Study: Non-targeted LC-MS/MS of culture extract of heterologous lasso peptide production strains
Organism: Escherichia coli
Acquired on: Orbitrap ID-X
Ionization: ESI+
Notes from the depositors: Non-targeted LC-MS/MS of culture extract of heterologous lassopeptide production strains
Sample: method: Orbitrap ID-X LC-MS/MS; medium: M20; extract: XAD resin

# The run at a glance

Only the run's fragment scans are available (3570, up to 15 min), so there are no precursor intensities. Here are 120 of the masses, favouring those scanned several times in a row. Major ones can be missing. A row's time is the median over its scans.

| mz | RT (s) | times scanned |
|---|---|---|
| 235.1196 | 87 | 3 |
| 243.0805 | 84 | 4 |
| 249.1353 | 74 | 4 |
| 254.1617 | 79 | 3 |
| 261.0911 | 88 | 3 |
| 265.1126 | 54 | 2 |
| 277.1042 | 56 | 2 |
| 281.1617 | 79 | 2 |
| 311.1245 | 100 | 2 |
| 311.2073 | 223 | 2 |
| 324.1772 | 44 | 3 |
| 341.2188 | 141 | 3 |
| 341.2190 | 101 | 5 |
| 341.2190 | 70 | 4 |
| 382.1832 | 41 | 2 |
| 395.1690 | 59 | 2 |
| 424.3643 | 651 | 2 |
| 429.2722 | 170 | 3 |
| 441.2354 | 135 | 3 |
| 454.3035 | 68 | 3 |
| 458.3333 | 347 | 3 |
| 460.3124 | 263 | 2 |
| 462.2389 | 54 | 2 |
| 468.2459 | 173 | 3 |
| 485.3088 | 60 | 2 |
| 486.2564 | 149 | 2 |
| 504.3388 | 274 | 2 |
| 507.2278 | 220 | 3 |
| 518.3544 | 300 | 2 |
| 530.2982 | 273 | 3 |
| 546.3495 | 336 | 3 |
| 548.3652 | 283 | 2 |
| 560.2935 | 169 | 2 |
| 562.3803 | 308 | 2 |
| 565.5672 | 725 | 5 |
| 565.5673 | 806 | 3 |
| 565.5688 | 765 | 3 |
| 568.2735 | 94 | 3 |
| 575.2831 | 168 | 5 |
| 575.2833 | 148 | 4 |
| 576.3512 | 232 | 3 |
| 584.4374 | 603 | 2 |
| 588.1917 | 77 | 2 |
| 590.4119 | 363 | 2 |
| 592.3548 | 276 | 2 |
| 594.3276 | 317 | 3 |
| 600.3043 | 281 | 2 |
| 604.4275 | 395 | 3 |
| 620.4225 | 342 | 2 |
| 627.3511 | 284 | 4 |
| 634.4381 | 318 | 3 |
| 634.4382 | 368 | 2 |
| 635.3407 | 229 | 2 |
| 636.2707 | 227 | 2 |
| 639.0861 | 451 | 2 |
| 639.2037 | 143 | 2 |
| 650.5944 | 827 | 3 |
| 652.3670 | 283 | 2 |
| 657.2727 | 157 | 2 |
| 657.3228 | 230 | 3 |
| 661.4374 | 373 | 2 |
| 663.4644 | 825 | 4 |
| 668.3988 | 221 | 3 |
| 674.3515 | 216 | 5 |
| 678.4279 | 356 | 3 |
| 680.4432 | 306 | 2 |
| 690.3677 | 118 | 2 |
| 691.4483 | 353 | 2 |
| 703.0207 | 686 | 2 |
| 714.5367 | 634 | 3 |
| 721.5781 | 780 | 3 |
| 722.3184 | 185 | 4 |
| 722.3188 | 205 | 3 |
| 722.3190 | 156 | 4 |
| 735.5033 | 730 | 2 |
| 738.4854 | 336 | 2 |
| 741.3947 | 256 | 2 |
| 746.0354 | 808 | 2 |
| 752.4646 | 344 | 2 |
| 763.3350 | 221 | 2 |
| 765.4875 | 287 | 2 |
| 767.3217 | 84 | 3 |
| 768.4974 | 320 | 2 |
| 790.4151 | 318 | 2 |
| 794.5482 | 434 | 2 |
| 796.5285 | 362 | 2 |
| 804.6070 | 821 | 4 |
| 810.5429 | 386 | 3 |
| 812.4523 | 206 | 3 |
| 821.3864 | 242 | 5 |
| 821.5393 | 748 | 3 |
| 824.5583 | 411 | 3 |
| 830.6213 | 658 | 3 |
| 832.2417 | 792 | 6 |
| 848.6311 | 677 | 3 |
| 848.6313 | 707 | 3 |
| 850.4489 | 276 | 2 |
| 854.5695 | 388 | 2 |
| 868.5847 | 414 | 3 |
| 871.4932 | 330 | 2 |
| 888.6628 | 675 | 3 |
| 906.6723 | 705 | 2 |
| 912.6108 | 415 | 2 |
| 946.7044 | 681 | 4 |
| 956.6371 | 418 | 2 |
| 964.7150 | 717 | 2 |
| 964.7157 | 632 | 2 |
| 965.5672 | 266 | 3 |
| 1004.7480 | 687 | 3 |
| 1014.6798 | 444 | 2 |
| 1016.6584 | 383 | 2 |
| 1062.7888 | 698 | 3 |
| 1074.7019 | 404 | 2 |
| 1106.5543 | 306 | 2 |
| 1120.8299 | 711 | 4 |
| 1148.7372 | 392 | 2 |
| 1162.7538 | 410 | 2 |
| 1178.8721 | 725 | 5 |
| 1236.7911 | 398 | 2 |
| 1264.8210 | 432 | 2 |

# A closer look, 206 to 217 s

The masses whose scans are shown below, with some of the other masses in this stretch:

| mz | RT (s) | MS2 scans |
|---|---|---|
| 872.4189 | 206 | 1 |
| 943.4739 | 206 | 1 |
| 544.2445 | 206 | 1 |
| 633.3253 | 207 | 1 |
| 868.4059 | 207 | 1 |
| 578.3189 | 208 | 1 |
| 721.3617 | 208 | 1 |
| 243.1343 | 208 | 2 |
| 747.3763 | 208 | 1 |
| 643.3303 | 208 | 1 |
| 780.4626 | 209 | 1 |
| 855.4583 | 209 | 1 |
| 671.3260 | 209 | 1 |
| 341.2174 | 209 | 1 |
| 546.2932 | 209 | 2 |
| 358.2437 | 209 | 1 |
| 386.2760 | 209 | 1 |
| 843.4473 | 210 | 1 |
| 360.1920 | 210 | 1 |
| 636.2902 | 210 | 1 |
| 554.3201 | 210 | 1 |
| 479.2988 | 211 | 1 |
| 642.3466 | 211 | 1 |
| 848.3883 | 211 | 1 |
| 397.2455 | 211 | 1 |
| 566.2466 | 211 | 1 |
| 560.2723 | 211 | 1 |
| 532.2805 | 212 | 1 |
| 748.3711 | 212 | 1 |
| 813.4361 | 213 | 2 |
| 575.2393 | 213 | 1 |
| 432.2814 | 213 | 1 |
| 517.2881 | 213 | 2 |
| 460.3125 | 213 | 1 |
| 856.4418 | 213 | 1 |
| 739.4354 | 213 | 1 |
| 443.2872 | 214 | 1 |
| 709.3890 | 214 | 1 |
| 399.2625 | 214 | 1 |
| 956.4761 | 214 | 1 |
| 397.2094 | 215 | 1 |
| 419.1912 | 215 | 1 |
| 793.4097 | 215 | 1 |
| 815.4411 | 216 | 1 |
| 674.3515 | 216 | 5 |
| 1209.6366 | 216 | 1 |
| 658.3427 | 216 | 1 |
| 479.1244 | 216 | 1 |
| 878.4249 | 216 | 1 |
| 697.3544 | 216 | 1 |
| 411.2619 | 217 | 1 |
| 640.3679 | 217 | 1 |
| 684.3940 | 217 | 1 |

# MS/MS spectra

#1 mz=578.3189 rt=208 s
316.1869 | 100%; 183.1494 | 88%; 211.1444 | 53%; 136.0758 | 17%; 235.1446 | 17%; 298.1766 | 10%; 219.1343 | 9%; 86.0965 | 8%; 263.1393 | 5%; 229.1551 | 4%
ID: Likely formula C28H43N5O8 ([M+H]+, ion C28H44N5O8+).
Peak assignments:
  86.0965 = C5H12N+
  136.0758 = C8H10NO+
  183.1494 = C10H19N2O+
  211.1444 = C11H19N2O2+
  219.1343 = C9H19N2O4+
  235.1446 = C13H19N2O2+
  263.1393 = C14H19N2O3+
  298.1766 = C14H24N3O4+
  316.1869 = C14H26N3O5+

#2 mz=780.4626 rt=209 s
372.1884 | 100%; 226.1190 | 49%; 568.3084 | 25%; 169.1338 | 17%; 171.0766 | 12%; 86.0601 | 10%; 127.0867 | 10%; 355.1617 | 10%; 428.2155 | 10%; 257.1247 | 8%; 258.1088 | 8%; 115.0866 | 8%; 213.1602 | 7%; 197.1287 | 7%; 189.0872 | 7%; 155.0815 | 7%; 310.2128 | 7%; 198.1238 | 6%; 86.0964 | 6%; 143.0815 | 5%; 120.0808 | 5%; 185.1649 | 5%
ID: Likely formula C36H61N9O10 ([M+H]+, ion C36H62N9O10+). Class: Polypeptides.
Peak assignments:
  86.0601 = C4H8NO+
  86.0964 = C5H12N+
  115.0866 = C5H11N2O+
  120.0808 = C8H10N+
  127.0867 = C6H11N2O+
  143.0815 = C6H11N2O2+
  155.0815 = C7H11N2O2+
  169.1338 = C9H17N2O+
  171.0766 = C7H11N2O3+
  185.1649 = C10H21N2O+
  189.0872 = C7H13N2O4+
  197.1287 = C10H17N2O2+
  198.1238 = C9H16N3O2+
  213.1602 = C11H21N2O2+
  226.1190 = C10H16N3O3+
  257.1247 = C10H17N4O4+
  258.1088 = C10H16N3O5+
  310.2128 = C16H28N3O3+
  568.3084 = C25H42N7O8+

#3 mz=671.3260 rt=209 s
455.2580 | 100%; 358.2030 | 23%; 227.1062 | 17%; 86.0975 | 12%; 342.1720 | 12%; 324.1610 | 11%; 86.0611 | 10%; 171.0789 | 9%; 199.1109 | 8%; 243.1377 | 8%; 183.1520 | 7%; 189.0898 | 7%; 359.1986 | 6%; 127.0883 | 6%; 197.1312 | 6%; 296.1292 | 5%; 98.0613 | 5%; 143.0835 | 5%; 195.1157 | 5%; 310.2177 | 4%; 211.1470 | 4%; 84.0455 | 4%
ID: Likely formula C29H46N6O12 ([M+H]+, ion C29H47N6O12+). Class: Polypeptides.
Peak assignments:
  86.0611 = C4H8NO+
  227.1062 = C15H15O2+
  243.1377 = C16H19O2+
  296.1292 = C18H18NO3+
  310.2177 = C21H28NO+
  324.1610 = C23H20N2+•
  342.1720 = C21H20N5+
  358.2030 = C22H24N5+
  359.1986 = C21H23N6+

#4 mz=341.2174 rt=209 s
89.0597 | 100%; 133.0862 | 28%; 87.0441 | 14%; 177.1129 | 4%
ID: Likely formula C15H32O8 ([M+H]+, ion C15H33O8+). Class: Organooxygen compounds.
Structure candidates for C15H32O8 [M+H]+, most likely first:
  26% CC(O)COCCOCCOCCOCCOCCOCCO
  21% COCCOCCOCCOCCOCCOCCOCCO
  10% OCCCOCCOCCOCCOCCOCCOCCO
  8% CC(CO)OCCOCCOCCOCCOCCOCCO (in silico)
  35% none of these
Peak assignments:
  87.0441 = C4H7O2+
  89.0597 = C4H9O2+
  177.1129 = C8H17O4+

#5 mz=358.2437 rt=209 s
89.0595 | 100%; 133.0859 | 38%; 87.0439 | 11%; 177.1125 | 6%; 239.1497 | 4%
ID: Appears at about the same time as scan 4, and together they fit one molecule, C15H32O8, as [M+H]+ there and [M+NH4]+ here. The ion is then C15H36NO8+.
Peak assignments:
  87.0439 = C4H7O2+
  89.0595 = C4H9O2+
  177.1125 = C8H17O4+

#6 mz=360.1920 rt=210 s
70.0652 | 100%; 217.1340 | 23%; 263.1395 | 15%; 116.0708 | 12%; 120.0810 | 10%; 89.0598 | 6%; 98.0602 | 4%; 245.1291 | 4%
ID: [M+H]+ of C19H25N3O4; probably Pro-Pro-Phe, O=C(O)C(Cc1ccccc1)NC(=O)C1CCCN1C(=O)C1CCCN1 or a near isomer. Class: Polypeptides.
Peak assignments:
  70.0652 = C4H8N+
  98.0602 = C5H8NO+
  116.0708 = C5H10NO2+
  120.0810 = C8H10N+
  217.1340 = C13H17N2O+
  263.1395 = C14H19N2O3+

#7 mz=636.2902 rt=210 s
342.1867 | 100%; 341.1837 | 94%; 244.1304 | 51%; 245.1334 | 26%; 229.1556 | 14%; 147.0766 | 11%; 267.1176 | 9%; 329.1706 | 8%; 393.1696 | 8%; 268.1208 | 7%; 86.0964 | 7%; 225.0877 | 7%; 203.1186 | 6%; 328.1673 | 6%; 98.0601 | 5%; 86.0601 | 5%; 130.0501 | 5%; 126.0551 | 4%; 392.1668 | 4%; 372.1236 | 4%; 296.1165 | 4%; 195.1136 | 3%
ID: Best ion formula, uncertain: C29H43N6O8S+. The selected precursor is its M+1 isotope peak.

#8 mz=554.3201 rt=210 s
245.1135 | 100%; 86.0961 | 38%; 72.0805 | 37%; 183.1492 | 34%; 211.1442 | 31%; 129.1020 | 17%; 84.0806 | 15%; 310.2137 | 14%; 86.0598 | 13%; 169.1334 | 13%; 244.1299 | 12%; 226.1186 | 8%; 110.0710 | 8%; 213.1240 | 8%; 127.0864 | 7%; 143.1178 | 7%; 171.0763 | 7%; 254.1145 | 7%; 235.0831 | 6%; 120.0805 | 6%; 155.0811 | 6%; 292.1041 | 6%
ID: Likely formula C26H43N5O8 ([M+H]+, ion C26H44N5O8+). A better scan would help confirm this.
Peak assignments:
  72.0805 = C4H10N+
  84.0806 = C5H10N+
  86.0598 = C4H8NO+
  86.0961 = C5H12N+
  110.0710 = C5H8N3+
  120.0805 = C8H10N+
  127.0864 = C6H11N2O+
  129.1020 = C6H13N2O+
  143.1178 = C7H15N2O+
  155.0811 = C7H11N2O2+
  169.1334 = C9H17N2O+
  171.0763 = C7H11N2O3+
  183.1492 = C10H19N2O+
  211.1442 = C11H19N2O2+
  213.1240 = C10H17N2O3+
  226.1186 = C10H16N3O3+
  235.0831 = C10H11N4O3+
  244.1299 = C10H18N3O4+
  245.1135 = C10H17N2O5+
  254.1145 = C11H16N3O4+
  292.1041 = C12H14N5O4+
  310.2137 = C16H28N3O3+

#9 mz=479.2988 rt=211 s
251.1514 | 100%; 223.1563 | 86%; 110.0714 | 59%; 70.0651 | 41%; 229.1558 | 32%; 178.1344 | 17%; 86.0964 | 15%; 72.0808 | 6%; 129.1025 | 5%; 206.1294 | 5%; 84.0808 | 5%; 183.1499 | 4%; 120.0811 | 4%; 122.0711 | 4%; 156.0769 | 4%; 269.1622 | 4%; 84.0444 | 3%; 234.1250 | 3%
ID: Likely formula C23H38N6O5 ([M+H]+, ion C23H39N6O5+). Class: Polypeptides.
Peak assignments:
  70.0651 = C4H8N+
  72.0808 = C4H10N+
  84.0808 = C5H10N+
  86.0964 = C5H12N+
  110.0714 = C5H8N3+
  129.1025 = C6H13N2O+
  178.1344 = C10H16N3+
  183.1499 = C10H19N2O+
  206.1294 = C11H16N3O+
  223.1563 = C11H19N4O+
  229.1558 = C11H21N2O3+

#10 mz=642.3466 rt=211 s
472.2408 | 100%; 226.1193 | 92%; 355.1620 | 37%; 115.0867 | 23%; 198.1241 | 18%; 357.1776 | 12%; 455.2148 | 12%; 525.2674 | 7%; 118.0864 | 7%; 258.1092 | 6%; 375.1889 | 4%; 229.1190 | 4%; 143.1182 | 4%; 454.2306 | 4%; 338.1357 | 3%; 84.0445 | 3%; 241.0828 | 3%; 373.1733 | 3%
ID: Likely formula C28H47N7O10 ([M+H]+, ion C28H48N7O10+). Class: Polypeptides.
Structure candidates for C28H47N7O10 [M+H]+, most likely first:
  10% CCC(C)C(NC(=O)CN)C(=O)N1CCCC1C(=O)NC(CCC(N)=O)C(=O)NC(CCC(=O)O)C(=O)NC(C(=O)O)C(C)C (in silico)
  90% none of these
Peak assignments:
  115.0867 = C5H11N2O+
  118.0864 = C5H12NO2+
  143.1182 = C7H15N2O+
  198.1241 = C9H16N3O2+
  226.1193 = C10H16N3O3+
  355.1620 = C15H23N4O6+
  357.1776 = C15H25N4O6+
  454.2306 = C20H32N5O7+
  455.2148 = C20H31N4O8+
  472.2408 = C20H34N5O8+
  525.2674 = C23H37N6O8+

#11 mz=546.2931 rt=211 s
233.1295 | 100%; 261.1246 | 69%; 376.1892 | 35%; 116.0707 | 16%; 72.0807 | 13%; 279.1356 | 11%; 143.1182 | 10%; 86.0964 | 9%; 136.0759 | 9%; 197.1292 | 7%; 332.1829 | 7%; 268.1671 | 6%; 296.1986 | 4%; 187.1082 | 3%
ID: [M+H]+ of C27H39N5O7; a weak lead is CC(N)C(=O)NC(C(=O)N1CCCC1C(=O)NC(Cc1ccc(O)cc1)C(=O)N1CCCC1C(=O)O)C(C)C or something close to it. Class: Polypeptides.
Peak assignments:
  72.0807 = C4H10N+
  86.0964 = C5H12N+
  116.0707 = C5H10NO2+
  136.0759 = C8H10NO+
  143.1182 = C7H15N2O+
  197.1292 = C10H17N2O2+
  233.1295 = C13H17N2O2+
  376.1892 = C21H28O6+•

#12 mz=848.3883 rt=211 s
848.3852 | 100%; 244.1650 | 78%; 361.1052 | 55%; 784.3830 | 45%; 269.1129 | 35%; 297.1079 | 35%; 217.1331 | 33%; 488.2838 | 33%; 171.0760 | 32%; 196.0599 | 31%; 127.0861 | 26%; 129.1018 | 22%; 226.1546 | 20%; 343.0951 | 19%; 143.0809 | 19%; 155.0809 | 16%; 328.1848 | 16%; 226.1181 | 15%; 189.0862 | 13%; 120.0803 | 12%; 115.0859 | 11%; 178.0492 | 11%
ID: By mass alone: 171.0760 C7H11N2O3+, 143.0809 C6H11N2O2+, 120.0803 C8H10N+. Commonly read as 120.0803 (phenylalanine immonium), though other structures fit. No formula scored well. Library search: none.

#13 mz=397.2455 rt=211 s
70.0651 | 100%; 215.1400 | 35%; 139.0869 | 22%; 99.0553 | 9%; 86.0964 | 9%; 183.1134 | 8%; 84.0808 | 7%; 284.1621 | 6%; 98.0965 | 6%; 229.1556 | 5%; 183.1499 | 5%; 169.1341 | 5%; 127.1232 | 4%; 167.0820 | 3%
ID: Likely formula C19H32N4O5 ([M+H]+, ion C19H33N4O5+).
Peak assignments:
  70.0651 = C4H8N+
  84.0808 = C5H10N+
  86.0964 = C5H12N+
  98.0965 = C6H12N+
  99.0553 = C4H7N2O+
  139.0869 = C7H11N2O+
  169.1341 = C9H17N2O+
  183.1134 = C9H15N2O2+
  183.1499 = C10H19N2O+
  215.1400 = C10H19N2O3+
  229.1556 = C11H21N2O3+

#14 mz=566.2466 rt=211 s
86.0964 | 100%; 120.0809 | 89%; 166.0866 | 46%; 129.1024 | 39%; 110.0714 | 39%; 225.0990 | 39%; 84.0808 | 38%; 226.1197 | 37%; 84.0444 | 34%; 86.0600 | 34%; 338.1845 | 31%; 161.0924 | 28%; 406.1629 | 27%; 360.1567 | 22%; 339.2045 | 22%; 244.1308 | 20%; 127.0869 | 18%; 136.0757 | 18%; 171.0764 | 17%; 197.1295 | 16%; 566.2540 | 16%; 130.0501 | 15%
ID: By mass alone: 171.0764 C7H11N2O3+, 166.0866 C9H12NO2+, 161.0924 C6H13N2O3+, 136.0757 C8H10NO+, 130.0501 C5H8NO3+, 129.1024 C6H13N2O+, 127.0869 C6H11N2O+, 120.0809 C8H10N+, 110.0714 C5H8N3+, 86.0964 C5H12N+, 86.0600 C4H8NO+, 84.0808 C5H10N+, 84.0444 C4H6NO+. Commonly read as 136.0757 (tyrosine immonium), 120.0809 (phenylalanine immonium), 110.0714 (histidine immonium), though other structures fit. Ranked ion formulas (unconfirmed): C25H36N5O10+ 0.10. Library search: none.

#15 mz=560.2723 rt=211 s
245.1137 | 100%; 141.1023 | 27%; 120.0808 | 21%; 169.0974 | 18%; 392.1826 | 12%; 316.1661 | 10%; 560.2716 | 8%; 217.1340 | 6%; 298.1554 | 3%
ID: [M+H]+ of C27H37N5O8; probably CC(N)C(=O)N1CCCC1C(=O)NC(Cc1ccccc1)C(=O)N1CCCC1C(=O)NC(CCC(=O)O)C(=O)O or a near isomer. Class: Polypeptides.
Peak assignments:
  120.0808 = C8H10N+
  141.1023 = C7H13N2O+
  169.0974 = C8H13N2O2+
  217.1340 = C13H17N2O+
  245.1137 = C10H17N2O5+
  316.1661 = C17H22N3O3+
  392.1826 = C19H26N3O6+
  560.2716 = C27H38N5O8+ precursor

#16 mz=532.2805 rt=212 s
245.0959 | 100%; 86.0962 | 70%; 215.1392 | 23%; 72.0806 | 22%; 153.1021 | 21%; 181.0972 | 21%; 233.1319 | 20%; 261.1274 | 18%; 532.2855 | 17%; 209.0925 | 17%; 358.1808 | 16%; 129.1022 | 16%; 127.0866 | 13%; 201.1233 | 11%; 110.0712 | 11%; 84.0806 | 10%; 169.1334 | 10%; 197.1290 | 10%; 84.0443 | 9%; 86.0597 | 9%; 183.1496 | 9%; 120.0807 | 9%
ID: By mass alone: 169.1334 C9H17N2O+, 153.1021 C8H13N2O+, 129.1022 C6H13N2O+, 127.0866 C6H11N2O+, 120.0807 C8H10N+, 110.0712 C5H8N3+, 86.0962 C5H12N+, 86.0597 C4H8NO+, 84.0806 C5H10N+, 84.0443 C4H6NO+, 72.0806 C4H10N+. Commonly read as 86.0962 (leucine or isoleucine immonium), though other structures fit. No formula scored well. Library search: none.

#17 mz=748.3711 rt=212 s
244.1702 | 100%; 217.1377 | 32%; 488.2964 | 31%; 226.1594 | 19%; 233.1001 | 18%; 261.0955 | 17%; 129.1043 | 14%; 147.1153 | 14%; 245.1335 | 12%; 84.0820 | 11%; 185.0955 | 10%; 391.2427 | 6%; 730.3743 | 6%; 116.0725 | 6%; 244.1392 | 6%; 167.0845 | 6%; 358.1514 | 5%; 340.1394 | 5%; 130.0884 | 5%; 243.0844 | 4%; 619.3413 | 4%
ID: [M+H]+ of C35H53N7O9S; probably CSCCC(NC(=O)C(N)CCC(=O)O)C(=O)N1CCCC1C(=O)NC(Cc1ccccc1)C(=O)N1CCCC1C(=O)NC(CCCCN)C(=O)O or a near isomer. Class: Polypeptides.
Peak assignments:
  167.0845 = C5H15N2O2S+
  185.0955 = C13H13O+
  217.1377 = C10H21N2OS+
  226.1594 = C16H20N+
  244.1702 = C16H22NO+
  245.1335 = C19H17+

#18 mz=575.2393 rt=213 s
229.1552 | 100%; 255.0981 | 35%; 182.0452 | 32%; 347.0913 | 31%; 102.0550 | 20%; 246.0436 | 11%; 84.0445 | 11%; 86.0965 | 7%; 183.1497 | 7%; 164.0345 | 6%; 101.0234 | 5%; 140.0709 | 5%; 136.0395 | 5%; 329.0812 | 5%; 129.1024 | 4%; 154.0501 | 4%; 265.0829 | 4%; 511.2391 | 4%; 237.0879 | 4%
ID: By mass alone: 102.0550 C4H8NO2+, 101.0234 C4H5O3+, 86.0965 C5H12N+, 84.0445 C4H6NO+. Ranked ion formulas (unconfirmed): C32H35N2O8+ 0.20. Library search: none.

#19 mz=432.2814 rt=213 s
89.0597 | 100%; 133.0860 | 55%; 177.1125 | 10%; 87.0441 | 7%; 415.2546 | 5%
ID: [M+NH4]+ of C18H38O10, probably Nonaethylene glycol, OCCOCCOCCOCCOCCOCCOCCOCCOCCO. Class: Organooxygen compounds.
Structure candidates for C18H38O10 [M+NH4]+, most likely first:
  88% Nonaethylene glycol, OCCOCCOCCOCCOCCOCCOCCOCCOCCO
  12% none of these
Peak assignments:
  87.0441 = C4H7O2+
  89.0597 = C4H9O2+
  177.1125 = C8H17O4+
  415.2546 = C18H39O10+

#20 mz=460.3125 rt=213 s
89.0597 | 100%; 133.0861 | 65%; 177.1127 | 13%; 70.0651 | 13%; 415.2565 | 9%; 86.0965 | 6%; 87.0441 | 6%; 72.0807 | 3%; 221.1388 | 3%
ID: Likely formula C20H42O10 ([M+NH4]+, ion C20H46NO10+). Class: Organooxygen compounds.
Peak assignments:
  87.0441 = C4H7O2+
  89.0597 = C4H9O2+
  177.1127 = C8H17O4+

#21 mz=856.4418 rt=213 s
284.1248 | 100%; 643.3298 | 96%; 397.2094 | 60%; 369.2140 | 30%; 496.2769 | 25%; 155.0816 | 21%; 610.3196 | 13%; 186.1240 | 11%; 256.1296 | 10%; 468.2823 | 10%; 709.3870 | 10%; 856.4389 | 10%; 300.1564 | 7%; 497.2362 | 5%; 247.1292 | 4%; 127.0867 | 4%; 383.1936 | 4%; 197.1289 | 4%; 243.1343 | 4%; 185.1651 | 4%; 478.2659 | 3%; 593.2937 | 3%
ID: Likely formula C37H61N9O14 ([M+H]+, ion C37H62N9O14+). Class: Carboxylic acids and derivatives.
Structure candidates for C37H61N9O14 [M+H]+, most likely first:
  7% CCC(C)C(NC(=O)C(CCC(=O)O)NC(=O)CNC(=O)C1CCCN1C(=O)C(NC(=O)C(N)CC(N)=O)C(C)C)C(=O)NC(C(=O)NC(CCC(=O)O)C(=O)O)C(C)C (in silico)
  4% CC(C)CC(NC(=O)C(CCC(=O)O)NC(=O)CNC(=O)C1CCCN1C(=O)C(NC(=O)C(N)CC(N)=O)C(C)C)C(=O)NC(C(=O)NC(CCC(=O)O)C(=O)O)C(C)C (in silico)
  89% none of these
Peak assignments:
  127.0867 = C6H11N2O+
  155.0816 = C7H11N2O2+
  186.1240 = C8H16N3O2+
  247.1292 = C10H19N2O5+
  643.3298 = C28H47N6O11+
  856.4389 = C37H62N9O14+ precursor

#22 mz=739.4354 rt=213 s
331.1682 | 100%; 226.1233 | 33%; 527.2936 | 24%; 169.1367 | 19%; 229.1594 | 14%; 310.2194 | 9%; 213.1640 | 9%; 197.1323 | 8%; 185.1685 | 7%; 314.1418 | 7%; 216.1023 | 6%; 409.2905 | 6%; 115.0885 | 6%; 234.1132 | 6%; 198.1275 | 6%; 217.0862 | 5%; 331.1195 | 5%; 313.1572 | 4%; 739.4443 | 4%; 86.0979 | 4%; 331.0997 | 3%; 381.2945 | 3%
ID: Likely formula C34H58N8O10 ([M+H]+, ion C34H59N8O10+).
Peak assignments:
  197.1323 = C15H17+
  198.1275 = C14H16N+
  213.1640 = C16H21+
  216.1023 = C13H14NO2+
  217.0862 = C13H13O3+
  226.1233 = C15H16NO+
  229.1594 = C16H21O+
  234.1132 = C13H16NO3+
  310.2194 = C10H28N7O4+
  314.1418 = C7H20N7O7+
  331.1195 = C19H15N4O2+
  527.2936 = C22H39N8O7+

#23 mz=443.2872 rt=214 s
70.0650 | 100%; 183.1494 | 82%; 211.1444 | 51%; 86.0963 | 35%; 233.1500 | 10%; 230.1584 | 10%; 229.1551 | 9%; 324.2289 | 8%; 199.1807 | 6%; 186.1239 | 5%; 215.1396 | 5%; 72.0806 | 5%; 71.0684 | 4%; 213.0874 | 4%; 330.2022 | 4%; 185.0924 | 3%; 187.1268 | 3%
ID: Appears at about the same time as scan 20, and together they fit one molecule, C20H42O10, as [M+NH4]+ there and [M+H]+ here. From this scan alone: Likely formula C21H38N4O6 ([M+H]+, ion C21H39N4O6+). Class: Polypeptides.
Structure candidates for C21H38N4O6 [M+H]+, most likely first:
  6% CCC(C)C(N)C(=O)N1CCCC1C(=O)NC(C(=O)NC(C(=O)O)C(C)O)C(C)CC (in silico)
  4% CCC(C)C(N)C(=O)N1CCCC1C(=O)NC(CC(C)C)C(=O)NC(C(=O)O)C(C)O (in silico)
  90% none of these
Peak assignments:
  70.0650 = C4H8N+
  72.0806 = C4H10N+
  86.0963 = C5H12N+
  183.1494 = C10H19N2O+
  186.1239 = C8H16N3O2+
  199.1807 = C11H23N2O+
  211.1444 = C11H19N2O2+
  213.0874 = C9H13N2O4+
  215.1396 = C10H19N2O3+
  229.1551 = C11H21N2O3+
  233.1500 = C10H21N2O4+
  324.2289 = C17H30N3O3+

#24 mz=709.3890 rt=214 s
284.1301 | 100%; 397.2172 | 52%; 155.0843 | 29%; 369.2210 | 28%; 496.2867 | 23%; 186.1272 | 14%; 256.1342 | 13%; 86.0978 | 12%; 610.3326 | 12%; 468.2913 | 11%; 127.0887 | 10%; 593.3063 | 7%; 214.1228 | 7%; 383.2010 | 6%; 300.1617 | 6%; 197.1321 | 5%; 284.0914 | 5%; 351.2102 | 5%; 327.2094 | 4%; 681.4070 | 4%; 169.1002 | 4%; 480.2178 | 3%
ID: Likely formula C32H52N8O10 ([M+H]+, ion C32H53N8O10+). Class: Carboxylic acids and derivatives. A better scan would help confirm this.
Peak assignments:
  186.1272 = C13H16N+
  197.1321 = C15H17+
  214.1228 = C14H16NO+
  256.1342 = C16H18NO2+
  284.0914 = C16H14NO4+
  284.1301 = C20H16N2+•
  300.1617 = C7H22N7O6+
  327.2094 = C9H27N8O5+

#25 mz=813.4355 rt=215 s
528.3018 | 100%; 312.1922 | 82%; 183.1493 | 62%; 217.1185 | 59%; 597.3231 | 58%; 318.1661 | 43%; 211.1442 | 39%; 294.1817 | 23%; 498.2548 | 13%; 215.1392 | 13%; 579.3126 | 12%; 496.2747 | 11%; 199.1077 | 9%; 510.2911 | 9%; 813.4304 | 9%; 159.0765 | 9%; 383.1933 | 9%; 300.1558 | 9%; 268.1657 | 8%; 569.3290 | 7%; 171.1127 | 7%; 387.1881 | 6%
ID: Likely formula C36H60N8O13 ([M+H]+, ion C36H61N8O13+).
Peak assignments:
  159.0765 = C6H11N2O3+
  171.1127 = C8H15N2O2+
  183.1493 = C10H19N2O+
  199.1077 = C9H15N2O3+
  211.1442 = C11H19N2O2+
  215.1392 = C10H19N2O3+
  217.1185 = C9H17N2O4+
  268.1657 = C13H22N3O3+
  294.1817 = C15H24N3O3+
  318.1661 = C13H24N3O6+
  813.4304 = C36H61N8O13+ precursor

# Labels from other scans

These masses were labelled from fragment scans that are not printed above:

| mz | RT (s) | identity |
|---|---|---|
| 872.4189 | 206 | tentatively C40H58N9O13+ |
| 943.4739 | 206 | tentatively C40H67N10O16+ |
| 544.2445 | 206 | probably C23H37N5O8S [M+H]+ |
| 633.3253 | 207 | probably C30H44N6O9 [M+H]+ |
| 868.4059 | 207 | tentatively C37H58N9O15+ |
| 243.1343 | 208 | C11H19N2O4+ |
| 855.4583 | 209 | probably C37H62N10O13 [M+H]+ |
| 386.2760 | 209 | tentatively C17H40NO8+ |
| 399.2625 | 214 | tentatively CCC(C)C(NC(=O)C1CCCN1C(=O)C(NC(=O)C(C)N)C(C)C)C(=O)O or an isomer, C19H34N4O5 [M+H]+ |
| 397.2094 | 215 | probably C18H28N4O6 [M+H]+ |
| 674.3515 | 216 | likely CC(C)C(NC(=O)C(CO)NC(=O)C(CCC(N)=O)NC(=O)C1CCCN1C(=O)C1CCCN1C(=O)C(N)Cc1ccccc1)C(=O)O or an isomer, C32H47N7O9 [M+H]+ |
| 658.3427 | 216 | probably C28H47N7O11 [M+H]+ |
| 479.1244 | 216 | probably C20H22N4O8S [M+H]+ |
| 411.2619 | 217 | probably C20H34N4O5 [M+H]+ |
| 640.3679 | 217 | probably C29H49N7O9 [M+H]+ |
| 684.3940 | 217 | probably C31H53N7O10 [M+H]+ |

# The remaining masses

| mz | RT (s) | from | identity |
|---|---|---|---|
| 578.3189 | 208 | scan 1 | probably C28H43N5O8 [M+H]+ |
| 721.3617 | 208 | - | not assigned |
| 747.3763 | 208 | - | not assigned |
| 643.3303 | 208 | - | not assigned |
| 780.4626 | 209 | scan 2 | probably C36H61N9O10 [M+H]+ |
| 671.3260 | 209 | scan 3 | probably C29H46N6O12 [M+H]+ |
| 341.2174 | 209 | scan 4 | probably C15H32O8 [M+H]+ |
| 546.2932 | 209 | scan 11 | tentatively CC(N)C(=O)NC(C(=O)N1CCCC1C(=O)NC(Cc1ccc(O)cc1)C(=O)N1CCCC1C(=O)O)C(C)C or an isomer, C27H39N5O7 [M+H]+ |
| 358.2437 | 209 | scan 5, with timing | probably [M+NH4]+ of the molecule that gives 341.2174 (C15H32O8) |
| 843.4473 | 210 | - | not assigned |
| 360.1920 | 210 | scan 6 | likely Pro-Pro-Phe or an isomer, C19H25N3O4 [M+H]+ |
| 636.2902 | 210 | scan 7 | perhaps an isotope peak of C29H43N6O8S+ |
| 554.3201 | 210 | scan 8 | probably C26H43N5O8 [M+H]+ |
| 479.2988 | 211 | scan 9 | probably C23H38N6O5 [M+H]+ |
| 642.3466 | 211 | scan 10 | probably C28H47N7O10 [M+H]+ |
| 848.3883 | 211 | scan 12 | not assigned |
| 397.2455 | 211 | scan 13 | probably C19H32N4O5 [M+H]+ |
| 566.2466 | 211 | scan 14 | not assigned |
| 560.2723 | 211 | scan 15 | likely CC(N)C(=O)N1CCCC1C(=O)NC(Cc1ccccc1)C(=O)N1CCCC1C(=O)NC(CCC(=O)O)C(=O)O or an isomer, C27H37N5O8 [M+H]+ |
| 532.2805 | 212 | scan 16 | not assigned |
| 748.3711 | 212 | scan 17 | likely CSCCC(NC(=O)C(N)CCC(=O)O)C(=O)N1CCCC1C(=O)NC(Cc1ccccc1)C(=O)N1CCCC1C(=O)NC(CCCCN)C(=O)O or an isomer, C35H53N7O9S [M+H]+ |
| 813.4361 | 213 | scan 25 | probably C36H60N8O13 [M+H]+ |
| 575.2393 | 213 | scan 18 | not assigned |
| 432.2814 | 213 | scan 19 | likely Nonaethylene glycol, C18H38O10 [M+NH4]+, usually a lab contaminant |
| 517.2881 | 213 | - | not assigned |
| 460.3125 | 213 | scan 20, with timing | probably C20H42O10 [M+NH4]+, though it may just be [M+NH4]+ of the molecule that gives 443.2872 (C21H38N4O6) |
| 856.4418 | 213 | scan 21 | probably C37H61N9O14 [M+H]+ |
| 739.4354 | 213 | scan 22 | probably C34H58N8O10 [M+H]+ |
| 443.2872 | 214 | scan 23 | probably C21H38N4O6 [M+H]+ |
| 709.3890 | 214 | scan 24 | probably C32H52N8O10 [M+H]+ |
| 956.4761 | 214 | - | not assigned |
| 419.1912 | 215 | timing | probably [M+Na]+ of the molecule that gives 397.2094 (C18H28N4O6) |
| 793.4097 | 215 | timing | probably [2M+H]+ of the molecule that gives 397.2094 (C18H28N4O6) |
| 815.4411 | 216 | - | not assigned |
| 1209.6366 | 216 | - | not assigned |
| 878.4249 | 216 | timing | probably [M+Na]+ of the molecule that gives 856.4418 (C37H61N9O14) |
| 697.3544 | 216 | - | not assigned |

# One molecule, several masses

- At 209 s, 2 masses probably come from one molecule, C15H32O8: 341.2174 [M+H]+ and 358.2437 [M+NH4]+.
- At 213 s, 2 masses probably come from one molecule, C37H61N9O14: 856.4418 [M+H]+ and 878.4249 [M+Na]+.
- At 215 s, 3 masses probably come from one molecule, C18H28N4O6: 397.2094 [M+H]+, 419.1912 [M+Na]+ and 793.4097 [2M+H]+.